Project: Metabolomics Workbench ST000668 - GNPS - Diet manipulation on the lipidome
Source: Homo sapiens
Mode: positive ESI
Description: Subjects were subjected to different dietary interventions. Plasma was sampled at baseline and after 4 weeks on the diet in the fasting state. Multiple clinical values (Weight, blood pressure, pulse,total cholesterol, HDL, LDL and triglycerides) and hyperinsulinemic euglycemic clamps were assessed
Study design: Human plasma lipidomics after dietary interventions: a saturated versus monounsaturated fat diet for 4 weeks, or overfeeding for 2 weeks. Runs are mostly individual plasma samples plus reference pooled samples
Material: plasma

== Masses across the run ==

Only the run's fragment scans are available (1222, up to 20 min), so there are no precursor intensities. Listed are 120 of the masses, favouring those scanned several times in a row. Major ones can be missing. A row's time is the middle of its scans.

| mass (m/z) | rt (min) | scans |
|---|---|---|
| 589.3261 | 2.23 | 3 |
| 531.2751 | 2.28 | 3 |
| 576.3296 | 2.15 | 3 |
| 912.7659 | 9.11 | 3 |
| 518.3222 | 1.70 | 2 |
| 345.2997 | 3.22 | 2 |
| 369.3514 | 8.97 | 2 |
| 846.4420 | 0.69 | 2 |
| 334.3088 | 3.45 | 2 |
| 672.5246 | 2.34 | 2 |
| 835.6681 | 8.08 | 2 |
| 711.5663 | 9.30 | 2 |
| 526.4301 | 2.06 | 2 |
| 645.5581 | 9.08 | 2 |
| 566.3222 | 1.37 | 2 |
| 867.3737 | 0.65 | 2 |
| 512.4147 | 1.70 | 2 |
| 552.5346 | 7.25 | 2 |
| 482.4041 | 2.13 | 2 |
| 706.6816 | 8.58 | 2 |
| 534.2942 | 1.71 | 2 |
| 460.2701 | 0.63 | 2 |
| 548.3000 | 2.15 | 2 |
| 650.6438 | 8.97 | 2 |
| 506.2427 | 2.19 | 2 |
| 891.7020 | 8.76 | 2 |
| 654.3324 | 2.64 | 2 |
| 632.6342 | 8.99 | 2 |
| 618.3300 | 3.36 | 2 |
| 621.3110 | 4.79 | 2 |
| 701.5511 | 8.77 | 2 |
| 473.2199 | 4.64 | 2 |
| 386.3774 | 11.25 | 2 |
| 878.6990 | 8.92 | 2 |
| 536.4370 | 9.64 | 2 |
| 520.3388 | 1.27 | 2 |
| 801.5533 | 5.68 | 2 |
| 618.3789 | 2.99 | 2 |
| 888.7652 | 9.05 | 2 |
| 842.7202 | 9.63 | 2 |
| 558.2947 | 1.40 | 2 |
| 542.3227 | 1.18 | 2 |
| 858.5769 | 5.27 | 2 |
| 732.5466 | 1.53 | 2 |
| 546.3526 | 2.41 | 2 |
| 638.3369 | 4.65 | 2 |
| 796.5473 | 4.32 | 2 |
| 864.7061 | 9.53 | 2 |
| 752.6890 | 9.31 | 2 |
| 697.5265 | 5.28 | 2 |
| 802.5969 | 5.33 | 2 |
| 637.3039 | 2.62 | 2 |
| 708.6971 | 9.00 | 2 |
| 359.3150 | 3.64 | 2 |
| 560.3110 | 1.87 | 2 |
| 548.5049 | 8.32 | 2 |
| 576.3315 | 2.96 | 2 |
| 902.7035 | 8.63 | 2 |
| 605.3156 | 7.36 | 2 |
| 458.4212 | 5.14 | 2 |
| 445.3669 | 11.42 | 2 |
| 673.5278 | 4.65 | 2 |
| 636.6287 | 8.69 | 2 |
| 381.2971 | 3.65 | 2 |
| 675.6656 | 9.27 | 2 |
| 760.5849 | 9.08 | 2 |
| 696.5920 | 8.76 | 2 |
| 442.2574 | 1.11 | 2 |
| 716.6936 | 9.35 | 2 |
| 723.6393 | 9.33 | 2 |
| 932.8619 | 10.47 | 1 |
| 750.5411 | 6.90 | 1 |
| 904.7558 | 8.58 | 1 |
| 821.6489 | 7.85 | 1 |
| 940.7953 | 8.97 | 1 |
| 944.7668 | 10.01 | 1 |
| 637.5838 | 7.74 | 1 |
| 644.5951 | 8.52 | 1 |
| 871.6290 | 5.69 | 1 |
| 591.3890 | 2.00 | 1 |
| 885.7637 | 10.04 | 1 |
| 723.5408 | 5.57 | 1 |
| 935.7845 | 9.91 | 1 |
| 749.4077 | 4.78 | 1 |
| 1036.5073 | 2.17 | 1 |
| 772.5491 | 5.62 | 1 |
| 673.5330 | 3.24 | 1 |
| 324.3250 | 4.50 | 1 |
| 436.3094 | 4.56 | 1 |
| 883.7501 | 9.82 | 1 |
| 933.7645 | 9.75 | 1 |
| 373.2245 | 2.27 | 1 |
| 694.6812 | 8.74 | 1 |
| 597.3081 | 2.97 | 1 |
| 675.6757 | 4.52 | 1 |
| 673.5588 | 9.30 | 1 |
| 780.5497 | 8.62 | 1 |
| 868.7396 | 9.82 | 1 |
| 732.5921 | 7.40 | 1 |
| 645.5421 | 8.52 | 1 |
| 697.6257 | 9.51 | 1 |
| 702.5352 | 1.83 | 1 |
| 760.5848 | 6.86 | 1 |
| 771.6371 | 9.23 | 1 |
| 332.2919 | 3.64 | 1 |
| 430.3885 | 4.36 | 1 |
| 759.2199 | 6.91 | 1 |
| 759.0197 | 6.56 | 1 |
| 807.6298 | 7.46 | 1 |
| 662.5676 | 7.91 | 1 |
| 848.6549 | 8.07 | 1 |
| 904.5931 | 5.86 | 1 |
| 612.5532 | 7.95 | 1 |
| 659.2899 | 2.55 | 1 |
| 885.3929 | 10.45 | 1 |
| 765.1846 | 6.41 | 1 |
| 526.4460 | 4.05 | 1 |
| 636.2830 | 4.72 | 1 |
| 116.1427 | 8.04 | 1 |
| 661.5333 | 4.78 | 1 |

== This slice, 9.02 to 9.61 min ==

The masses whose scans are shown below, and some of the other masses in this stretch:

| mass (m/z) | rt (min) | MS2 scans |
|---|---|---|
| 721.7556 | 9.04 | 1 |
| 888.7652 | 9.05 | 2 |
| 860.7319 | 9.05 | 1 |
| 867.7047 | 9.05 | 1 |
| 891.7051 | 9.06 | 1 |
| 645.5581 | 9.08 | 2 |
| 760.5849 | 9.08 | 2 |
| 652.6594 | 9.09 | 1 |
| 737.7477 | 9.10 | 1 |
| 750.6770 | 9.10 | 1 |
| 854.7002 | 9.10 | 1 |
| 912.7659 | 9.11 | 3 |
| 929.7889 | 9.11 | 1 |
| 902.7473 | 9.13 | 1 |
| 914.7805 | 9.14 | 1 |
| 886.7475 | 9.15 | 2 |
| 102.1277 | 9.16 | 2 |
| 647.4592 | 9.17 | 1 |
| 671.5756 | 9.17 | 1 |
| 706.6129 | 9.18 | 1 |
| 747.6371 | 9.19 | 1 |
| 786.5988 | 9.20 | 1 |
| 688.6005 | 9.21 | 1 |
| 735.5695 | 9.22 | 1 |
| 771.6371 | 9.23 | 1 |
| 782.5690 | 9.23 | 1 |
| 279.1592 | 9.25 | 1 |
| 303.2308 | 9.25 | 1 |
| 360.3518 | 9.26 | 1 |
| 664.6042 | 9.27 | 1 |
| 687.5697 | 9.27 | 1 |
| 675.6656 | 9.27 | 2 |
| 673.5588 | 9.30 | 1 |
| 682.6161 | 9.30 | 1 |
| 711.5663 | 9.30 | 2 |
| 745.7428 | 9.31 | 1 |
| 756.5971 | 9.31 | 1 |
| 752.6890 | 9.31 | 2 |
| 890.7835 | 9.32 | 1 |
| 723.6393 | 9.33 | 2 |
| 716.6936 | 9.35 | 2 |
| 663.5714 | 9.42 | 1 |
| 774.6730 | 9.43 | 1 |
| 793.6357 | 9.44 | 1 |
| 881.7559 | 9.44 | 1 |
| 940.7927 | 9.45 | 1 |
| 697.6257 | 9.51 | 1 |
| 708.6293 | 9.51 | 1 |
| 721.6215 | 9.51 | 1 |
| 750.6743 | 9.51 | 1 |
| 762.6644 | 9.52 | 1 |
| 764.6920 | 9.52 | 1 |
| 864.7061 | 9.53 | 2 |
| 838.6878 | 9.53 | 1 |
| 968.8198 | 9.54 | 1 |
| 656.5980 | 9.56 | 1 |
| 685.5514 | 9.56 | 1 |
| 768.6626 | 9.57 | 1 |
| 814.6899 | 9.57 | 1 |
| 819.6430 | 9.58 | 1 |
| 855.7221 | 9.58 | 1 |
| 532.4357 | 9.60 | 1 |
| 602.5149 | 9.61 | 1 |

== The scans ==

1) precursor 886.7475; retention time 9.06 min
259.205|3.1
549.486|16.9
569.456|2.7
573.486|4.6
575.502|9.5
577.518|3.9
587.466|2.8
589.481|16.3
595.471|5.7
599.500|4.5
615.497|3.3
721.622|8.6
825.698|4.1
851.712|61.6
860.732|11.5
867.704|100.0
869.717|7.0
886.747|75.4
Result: The ion is C55H100NO7+. (p = 0.91). Class: Glycerolipids. A better scan would help confirm this.
Peaks: m/z 549.486 C35H65O4+; m/z 573.486 C37H65O4+; m/z 575.502 C37H67O4+; m/z 589.481 C37H65O5+; m/z 599.500 C39H67O4+; m/z 825.698 C53H93O6+ (loss of C2H7NO); m/z 851.712 C55H95O6+ (loss of H2O + NH3); m/z 860.732 C53H98NO7+ (loss of C2H2); m/z 886.747 C55H100NO7+ (precursor)

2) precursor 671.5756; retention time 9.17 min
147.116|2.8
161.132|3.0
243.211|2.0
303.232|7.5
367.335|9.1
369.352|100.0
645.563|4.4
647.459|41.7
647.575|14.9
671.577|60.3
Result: Tentatively the lipid CE 20:5 (C47H74O2, [M+H]+). (p = 0.63).
Peaks: m/z 303.232 C20H31O2+; m/z 367.335 C27H43+; m/z 369.352 C27H45+; m/z 645.563 C45H73O2+ (loss of C2H2); m/z 671.577 C47H75O2+ (precursor)

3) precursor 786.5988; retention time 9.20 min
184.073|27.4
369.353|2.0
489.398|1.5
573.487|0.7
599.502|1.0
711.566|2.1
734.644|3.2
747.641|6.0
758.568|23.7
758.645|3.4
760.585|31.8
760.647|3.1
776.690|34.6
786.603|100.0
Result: phosphatidylcholine; PC 36:2; C44H84NO8P; [M+H]+.
Peaks: m/z 184.073 C5H15NO4P+; m/z 369.353 C27H45+; m/z 711.566 C42H80O6P+ (loss of C2H5NO2); m/z 758.568 C42H81NO8P+ (loss of C2H4); m/z 760.585 C42H83NO8P+ (loss of C2H2); m/z 786.603 C44H85NO8P+ (precursor)

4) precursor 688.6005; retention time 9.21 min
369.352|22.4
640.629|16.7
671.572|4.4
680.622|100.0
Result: Comes out with scan 2, and together they fit one molecule, C47H74O2, as [M+H]+ there and [M+NH4]+ here. That would make the ion C47H78NO2+.

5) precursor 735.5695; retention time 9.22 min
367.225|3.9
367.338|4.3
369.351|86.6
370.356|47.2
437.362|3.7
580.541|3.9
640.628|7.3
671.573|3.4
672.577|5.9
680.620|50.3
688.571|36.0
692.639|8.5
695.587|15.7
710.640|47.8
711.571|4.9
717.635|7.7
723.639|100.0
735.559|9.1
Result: Best ion formula, uncertain: C49H76NaO3+. This ion alone may not settle the call.

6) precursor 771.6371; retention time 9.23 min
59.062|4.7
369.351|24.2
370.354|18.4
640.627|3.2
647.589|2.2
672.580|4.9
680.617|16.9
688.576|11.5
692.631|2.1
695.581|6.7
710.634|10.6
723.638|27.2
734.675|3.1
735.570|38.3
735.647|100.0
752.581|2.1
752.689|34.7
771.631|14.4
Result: Best ion formula, uncertain: C44H88N2O6P+. A better scan would help confirm this. Some main peaks are unassigned, so the spectrum may be mixed.

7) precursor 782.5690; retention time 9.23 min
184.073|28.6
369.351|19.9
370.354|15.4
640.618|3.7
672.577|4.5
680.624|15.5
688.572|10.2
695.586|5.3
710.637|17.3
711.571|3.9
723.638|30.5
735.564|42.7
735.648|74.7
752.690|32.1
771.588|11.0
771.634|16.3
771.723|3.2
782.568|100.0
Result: The ion is C44H81NO8P+. Some main peaks are unassigned, so the spectrum may be mixed.

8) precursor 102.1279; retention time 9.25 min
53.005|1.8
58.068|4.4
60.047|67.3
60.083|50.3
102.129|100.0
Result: Best ion formula, uncertain: C6H16N+.

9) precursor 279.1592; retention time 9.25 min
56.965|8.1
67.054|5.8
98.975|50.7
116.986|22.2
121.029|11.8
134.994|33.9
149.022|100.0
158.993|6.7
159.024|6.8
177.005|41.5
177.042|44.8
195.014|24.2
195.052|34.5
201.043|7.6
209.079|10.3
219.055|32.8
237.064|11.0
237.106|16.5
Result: C16H23O4+; most likely C16H22O4 as [M+H]+. No structure assigned. Some main peaks are unassigned, so the spectrum may be mixed.

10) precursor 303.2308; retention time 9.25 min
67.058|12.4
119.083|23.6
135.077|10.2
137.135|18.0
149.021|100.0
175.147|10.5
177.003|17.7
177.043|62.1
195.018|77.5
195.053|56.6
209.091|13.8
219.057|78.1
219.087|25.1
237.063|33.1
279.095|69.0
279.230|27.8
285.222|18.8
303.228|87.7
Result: Unknown.

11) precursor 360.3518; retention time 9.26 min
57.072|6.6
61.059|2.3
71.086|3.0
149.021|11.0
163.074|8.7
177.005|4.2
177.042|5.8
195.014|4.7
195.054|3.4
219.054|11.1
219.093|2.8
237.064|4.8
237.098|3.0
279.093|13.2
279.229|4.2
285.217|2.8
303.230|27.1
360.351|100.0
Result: By mass alone: 71.086 C5H11+.

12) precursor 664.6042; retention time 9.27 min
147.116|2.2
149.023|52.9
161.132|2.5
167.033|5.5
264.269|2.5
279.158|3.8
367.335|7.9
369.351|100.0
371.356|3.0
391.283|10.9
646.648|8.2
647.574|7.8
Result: Lipid: CE 18:3 (C45H74O2, [M+NH4]+).
Peaks: m/z 367.335 C27H43+; m/z 369.351 C27H45+; m/z 647.574 C45H75O2+ (loss of NH3)

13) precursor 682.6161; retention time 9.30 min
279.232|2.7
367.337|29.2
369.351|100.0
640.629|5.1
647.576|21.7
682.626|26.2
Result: Lipid CE 18:2;O (C45H76O3, [M+NH4]+); chains and positions are not fixed. (p = 0.96).
Peaks: m/z 367.337 C27H43+; m/z 369.351 C27H45+; m/z 647.576 C45H75O2+ (loss of H2O + NH3)

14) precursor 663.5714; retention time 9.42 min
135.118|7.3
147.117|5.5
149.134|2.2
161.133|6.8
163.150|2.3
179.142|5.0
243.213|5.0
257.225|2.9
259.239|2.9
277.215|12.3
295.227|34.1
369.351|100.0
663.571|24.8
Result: C45H75O3+; most likely C45H74O3 as [M+H]+. No structure assigned. (p = 0.99). Class: Steroids and steroid derivatives.
Candidates for C45H74O3 [M+H]+, with the chance of each: 14% CCCCCc1oc(CCCCCCC(=O)OC2CCC3(C)C(=CCC4C3CCC3(C)C(C(C)CCCC(C)C)CCC43)C2)c(C)c1C; 86% other
Peaks: m/z 135.118 C10H15+; m/z 147.117 C11H15+; m/z 161.133 C12H17+; m/z 277.215 C18H29O2+; m/z 295.227 C18H31O3+; m/z 369.351 C27H45+; m/z 663.571 C45H75O3+ (precursor)

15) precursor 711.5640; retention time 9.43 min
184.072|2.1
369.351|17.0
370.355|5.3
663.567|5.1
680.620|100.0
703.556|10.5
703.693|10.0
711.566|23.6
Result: Best ion formula, uncertain: C47H76NaO3+. A better scan would help confirm this. Some main peaks are unassigned, so the spectrum may be mixed.

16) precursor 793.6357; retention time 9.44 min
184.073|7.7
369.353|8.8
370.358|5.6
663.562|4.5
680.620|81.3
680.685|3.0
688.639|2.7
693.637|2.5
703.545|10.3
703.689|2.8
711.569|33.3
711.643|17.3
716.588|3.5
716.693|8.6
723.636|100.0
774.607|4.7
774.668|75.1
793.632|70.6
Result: Best ion formula, uncertain: C49H86NaO6+. This ion alone may not settle the call.

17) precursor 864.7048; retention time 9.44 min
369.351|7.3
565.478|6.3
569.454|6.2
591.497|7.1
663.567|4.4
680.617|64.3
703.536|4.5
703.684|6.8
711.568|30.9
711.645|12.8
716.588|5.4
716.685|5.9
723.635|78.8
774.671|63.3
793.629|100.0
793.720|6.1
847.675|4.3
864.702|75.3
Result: Best ion formula, uncertain: C55H94NO6+. (p = 0.88). Class: Glycerolipids. A better scan would help confirm this.
Peaks: m/z 369.351 C27H45+; m/z 569.454 C37H61O4+; m/z 591.497 C37H67O5+; m/z 663.567 C45H75O3+; m/z 680.617 C42H82NO5+; m/z 711.645 C51H83O+; m/z 864.702 C55H94NO6+ (precursor)

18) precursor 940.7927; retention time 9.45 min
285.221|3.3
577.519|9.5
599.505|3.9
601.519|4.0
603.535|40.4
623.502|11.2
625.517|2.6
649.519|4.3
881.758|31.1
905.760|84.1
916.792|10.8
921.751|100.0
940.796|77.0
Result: Best ion formula, uncertain: C59H106NO7+. A better scan would help confirm this. (p = 0.80).
Peaks: m/z 577.519 C37H69O4+; m/z 601.519 C39H69O4+; m/z 603.535 C39H71O4+; m/z 623.502 C41H67O4+; m/z 881.758 C57H101O6+ (loss of C2H5NO); m/z 905.760 C59H101O6+ (loss of H2O + NH3); m/z 940.796 C59H106NO7+ (precursor)

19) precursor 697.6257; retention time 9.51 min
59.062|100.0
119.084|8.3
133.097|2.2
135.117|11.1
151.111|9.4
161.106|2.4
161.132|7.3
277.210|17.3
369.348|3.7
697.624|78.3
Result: Best ion formula, uncertain: C45H81N2O3+. This ion alone may not settle the call. Some main peaks are unassigned, so the spectrum may be mixed.

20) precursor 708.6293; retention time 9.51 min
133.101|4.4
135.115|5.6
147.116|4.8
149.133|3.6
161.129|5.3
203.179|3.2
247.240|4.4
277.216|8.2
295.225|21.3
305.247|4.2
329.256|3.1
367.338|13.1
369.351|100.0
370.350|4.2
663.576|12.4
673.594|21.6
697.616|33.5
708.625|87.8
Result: Tentatively CCCCCc1oc(CCCCCCCCC(=O)OC2CCC3(C)C(=CCC4C3CCC3(C)C(C(C)CCCC(C)C)CCC43)C2)c(C)c1C or a related isomer (C47H78O3, [M+NH4]+). (p = 0.52). Class: Steroids and steroid derivatives.
Candidates for C47H78O3 [M+NH4]+, with the chance of each: 6% CCCCCc1oc(CCCCCCCCC(=O)OC2CCC3(C)C(=CCC4C3CCC3(C)C(C(C)CCCC(C)C)CCC43)C2)c(C)c1C; 6% CCCCCCc1cc(C)c(CCCCCCCCC(=O)OC2CCC3(C)C(=CCC4C3CCC3(C)C(C(C)CCCC(C)C)CCC43)C2)o1; 4% CCCc1oc(CCCCCCCCCCC(=O)OC2CCC3(C)C(=CCC4C3CCC3(C)C(C(C)CCCC(C)C)CCC43)C2)c(C)c1C; 84% other
Peaks: m/z 133.101 C10H13+; m/z 277.216 C18H29O2+; m/z 295.225 C18H31O3+; m/z 305.247 C20H33O2+; m/z 367.338 C27H43+; m/z 369.351 C27H45+; m/z 673.594 C47H77O2+ (loss of H2O + NH3); m/z 708.625 C47H82NO3+ (precursor)

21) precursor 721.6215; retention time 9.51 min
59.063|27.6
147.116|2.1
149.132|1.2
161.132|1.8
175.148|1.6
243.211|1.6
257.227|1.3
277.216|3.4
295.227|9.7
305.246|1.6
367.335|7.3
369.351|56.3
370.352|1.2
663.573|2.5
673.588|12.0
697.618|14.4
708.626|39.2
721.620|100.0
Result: Best ion formula, uncertain: C47H81N2O3+. This ion alone may not settle the call.

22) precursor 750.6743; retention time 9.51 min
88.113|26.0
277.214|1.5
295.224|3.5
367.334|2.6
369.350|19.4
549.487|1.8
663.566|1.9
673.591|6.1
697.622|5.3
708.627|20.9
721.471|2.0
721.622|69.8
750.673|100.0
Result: Losses from the precursor: C3H6 to 708.627. By mass alone: 88.113 C5H14N+.

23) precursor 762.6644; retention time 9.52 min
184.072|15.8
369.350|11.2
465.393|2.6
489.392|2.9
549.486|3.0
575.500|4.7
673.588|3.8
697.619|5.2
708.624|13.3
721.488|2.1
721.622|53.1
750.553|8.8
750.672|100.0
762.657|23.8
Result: Best ion formula, uncertain: C47H88NO6+. A better scan would help confirm this.

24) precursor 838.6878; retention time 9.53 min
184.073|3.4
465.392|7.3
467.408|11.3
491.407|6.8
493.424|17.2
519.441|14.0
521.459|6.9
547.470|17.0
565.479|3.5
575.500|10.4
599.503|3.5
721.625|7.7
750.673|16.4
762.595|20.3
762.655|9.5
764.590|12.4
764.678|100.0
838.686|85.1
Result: Best ion formula, uncertain: C53H92NO6+. A better scan would help confirm this.

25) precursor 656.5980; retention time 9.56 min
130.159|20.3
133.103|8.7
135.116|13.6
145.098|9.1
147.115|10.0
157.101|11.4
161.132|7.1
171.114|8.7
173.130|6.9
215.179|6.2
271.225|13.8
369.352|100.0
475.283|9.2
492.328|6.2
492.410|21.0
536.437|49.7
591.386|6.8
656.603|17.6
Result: Best ion formula, uncertain: C43H78NO3+. (p = 0.77).
Peaks: m/z 135.116 C10H15+; m/z 157.101 C12H13+; m/z 161.132 C12H17+; m/z 215.179 C16H23+; m/z 369.352 C27H45+; m/z 656.603 C43H78NO3+ (precursor)

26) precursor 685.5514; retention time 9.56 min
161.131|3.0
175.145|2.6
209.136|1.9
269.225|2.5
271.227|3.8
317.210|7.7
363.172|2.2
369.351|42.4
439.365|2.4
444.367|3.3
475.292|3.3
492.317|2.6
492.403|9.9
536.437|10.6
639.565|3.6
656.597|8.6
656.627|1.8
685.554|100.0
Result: Tentatively CCCc1oc(CCCCCCCCC(=O)OC2CCC3(C)C(=CCC4C3CCC3(C)C(C(C)CCCC(C)C)CCC43)C2)c(C)c1C or a related isomer (C45H74O3, [M+Na]+). (p = 0.51). Class: Steroids and steroid derivatives. This ion alone may not settle the call.
Peaks: m/z 161.131 C12H17+; m/z 271.227 C16H31O3+; m/z 369.351 C27H45+; m/z 685.554 C45H74NaO3+ (precursor)

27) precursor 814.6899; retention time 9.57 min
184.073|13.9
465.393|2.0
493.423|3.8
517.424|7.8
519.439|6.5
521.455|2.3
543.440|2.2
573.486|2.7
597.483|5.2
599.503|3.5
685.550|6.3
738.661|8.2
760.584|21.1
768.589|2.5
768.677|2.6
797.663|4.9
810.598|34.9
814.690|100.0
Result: Level 4: C51H92NO6+.
Peaks: m/z 465.393 C29H53O4+; m/z 493.423 C31H57O4+; m/z 517.424 C33H57O4+; m/z 519.439 C33H59O4+; m/z 521.455 C33H61O4+; m/z 543.440 C35H59O4+; m/z 573.486 C37H65O4+; m/z 599.503 C39H67O4+; m/z 738.661 C45H88NO6+ (loss of C6H4); m/z 797.663 C51H89O6+ (loss of NH3); m/z 814.690 C51H92NO6+ (precursor)

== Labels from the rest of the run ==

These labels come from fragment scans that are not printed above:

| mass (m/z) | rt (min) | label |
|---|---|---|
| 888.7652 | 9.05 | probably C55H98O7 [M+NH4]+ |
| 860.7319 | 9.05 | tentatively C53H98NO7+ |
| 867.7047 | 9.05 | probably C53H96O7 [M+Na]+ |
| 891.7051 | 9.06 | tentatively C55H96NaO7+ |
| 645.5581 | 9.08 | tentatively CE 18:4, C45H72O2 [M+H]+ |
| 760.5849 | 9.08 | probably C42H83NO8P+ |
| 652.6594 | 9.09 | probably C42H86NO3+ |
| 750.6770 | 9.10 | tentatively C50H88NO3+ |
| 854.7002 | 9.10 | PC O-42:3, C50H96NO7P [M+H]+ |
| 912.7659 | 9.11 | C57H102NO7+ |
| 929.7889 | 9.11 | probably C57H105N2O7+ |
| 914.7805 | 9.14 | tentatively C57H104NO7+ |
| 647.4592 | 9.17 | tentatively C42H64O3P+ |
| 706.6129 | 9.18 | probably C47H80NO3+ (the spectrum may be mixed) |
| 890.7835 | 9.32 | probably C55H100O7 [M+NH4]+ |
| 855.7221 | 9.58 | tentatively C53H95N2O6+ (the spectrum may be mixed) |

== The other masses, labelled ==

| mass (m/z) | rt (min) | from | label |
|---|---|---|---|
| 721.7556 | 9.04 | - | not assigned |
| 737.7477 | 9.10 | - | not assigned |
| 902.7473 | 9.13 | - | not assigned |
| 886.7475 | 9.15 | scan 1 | probably C55H100NO7+ |
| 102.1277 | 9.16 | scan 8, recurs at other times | tentatively C6H16N+ (perhaps background, or a peak's tail) |
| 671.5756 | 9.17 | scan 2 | tentatively CE 20:5, C47H74O2 [M+H]+ |
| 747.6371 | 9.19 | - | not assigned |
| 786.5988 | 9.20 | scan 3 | PC 36:2, C44H84NO8P [M+H]+ |
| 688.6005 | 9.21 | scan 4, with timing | probably [M+NH4]+ of the molecule that gives 671.5756 (tentatively CE 20:5) |
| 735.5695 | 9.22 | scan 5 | tentatively C49H76NaO3+ |
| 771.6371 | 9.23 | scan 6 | tentatively C44H88N2O6P+ (the spectrum may be mixed) |
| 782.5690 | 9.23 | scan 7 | probably C44H81NO8P+ (the spectrum may be mixed) |
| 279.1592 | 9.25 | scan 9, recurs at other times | probably C16H22O4 [M+H]+ (the spectrum may be mixed) (perhaps background, or a peak's tail) |
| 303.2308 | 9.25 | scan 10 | not assigned |
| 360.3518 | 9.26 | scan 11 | not assigned |
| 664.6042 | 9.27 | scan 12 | CE 18:3, C45H74O2 [M+NH4]+ |
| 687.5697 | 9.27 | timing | probably [M+Na]+ of the molecule that gives 682.6161 (CE 18:2;O) |
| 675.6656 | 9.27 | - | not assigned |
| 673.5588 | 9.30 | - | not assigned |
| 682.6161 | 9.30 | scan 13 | CE 18:2;O, C45H76O3 [M+NH4]+ |
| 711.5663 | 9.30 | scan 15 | tentatively C47H76NaO3+ (the spectrum may be mixed) |
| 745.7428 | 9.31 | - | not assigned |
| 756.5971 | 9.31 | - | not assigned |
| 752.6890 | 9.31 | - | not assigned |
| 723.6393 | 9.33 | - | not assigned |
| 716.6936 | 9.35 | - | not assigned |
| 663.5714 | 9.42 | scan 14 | probably C45H74O3 [M+H]+ |
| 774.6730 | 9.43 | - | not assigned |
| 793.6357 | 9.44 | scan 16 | tentatively C49H86NaO6+ |
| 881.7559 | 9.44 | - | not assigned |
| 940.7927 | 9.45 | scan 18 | tentatively C59H106NO7+ |
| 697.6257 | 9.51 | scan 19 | tentatively C45H81N2O3+ (the spectrum may be mixed) |
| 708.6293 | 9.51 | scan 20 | tentatively CCCCCc1oc(CCCCCCCCC(=O)OC2CCC3(C)C(=CCC4C3CCC3(C)C(C(C)CCCC(C)C)CCC43)C2)c(C)c1C or an isomer, C47H78O3 [M+NH4]+ |
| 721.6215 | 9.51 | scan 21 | tentatively C47H81N2O3+ |
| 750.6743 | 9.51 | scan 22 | not assigned |
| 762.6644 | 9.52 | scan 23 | tentatively C47H88NO6+ |
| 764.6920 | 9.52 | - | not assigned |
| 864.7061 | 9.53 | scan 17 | tentatively C55H94NO6+ |
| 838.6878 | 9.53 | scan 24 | tentatively C53H92NO6+ |
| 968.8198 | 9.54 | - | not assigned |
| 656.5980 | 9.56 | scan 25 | tentatively C43H78NO3+ |
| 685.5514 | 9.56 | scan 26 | tentatively CCCc1oc(CCCCCCCCC(=O)OC2CCC3(C)C(=CCC4C3CCC3(C)C(C(C)CCCC(C)C)CCC43)C2)c(C)c1C or an isomer, C45H74O3 [M+Na]+ |
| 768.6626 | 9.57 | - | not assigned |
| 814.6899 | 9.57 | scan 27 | C51H92NO6+ |
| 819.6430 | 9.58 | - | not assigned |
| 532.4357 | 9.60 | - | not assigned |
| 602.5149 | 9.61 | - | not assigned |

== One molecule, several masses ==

- At 9.17 min, 2 masses probably come from one molecule, tentatively CE 20:5 (C47H74O2): 671.5756 [M+H]+ and 688.6005 [M+NH4]+.
- At 9.30 min, 2 masses probably come from one molecule, CE 18:2;O (C45H76O3): 682.6161 [M+NH4]+ and 687.5697 [M+Na]+.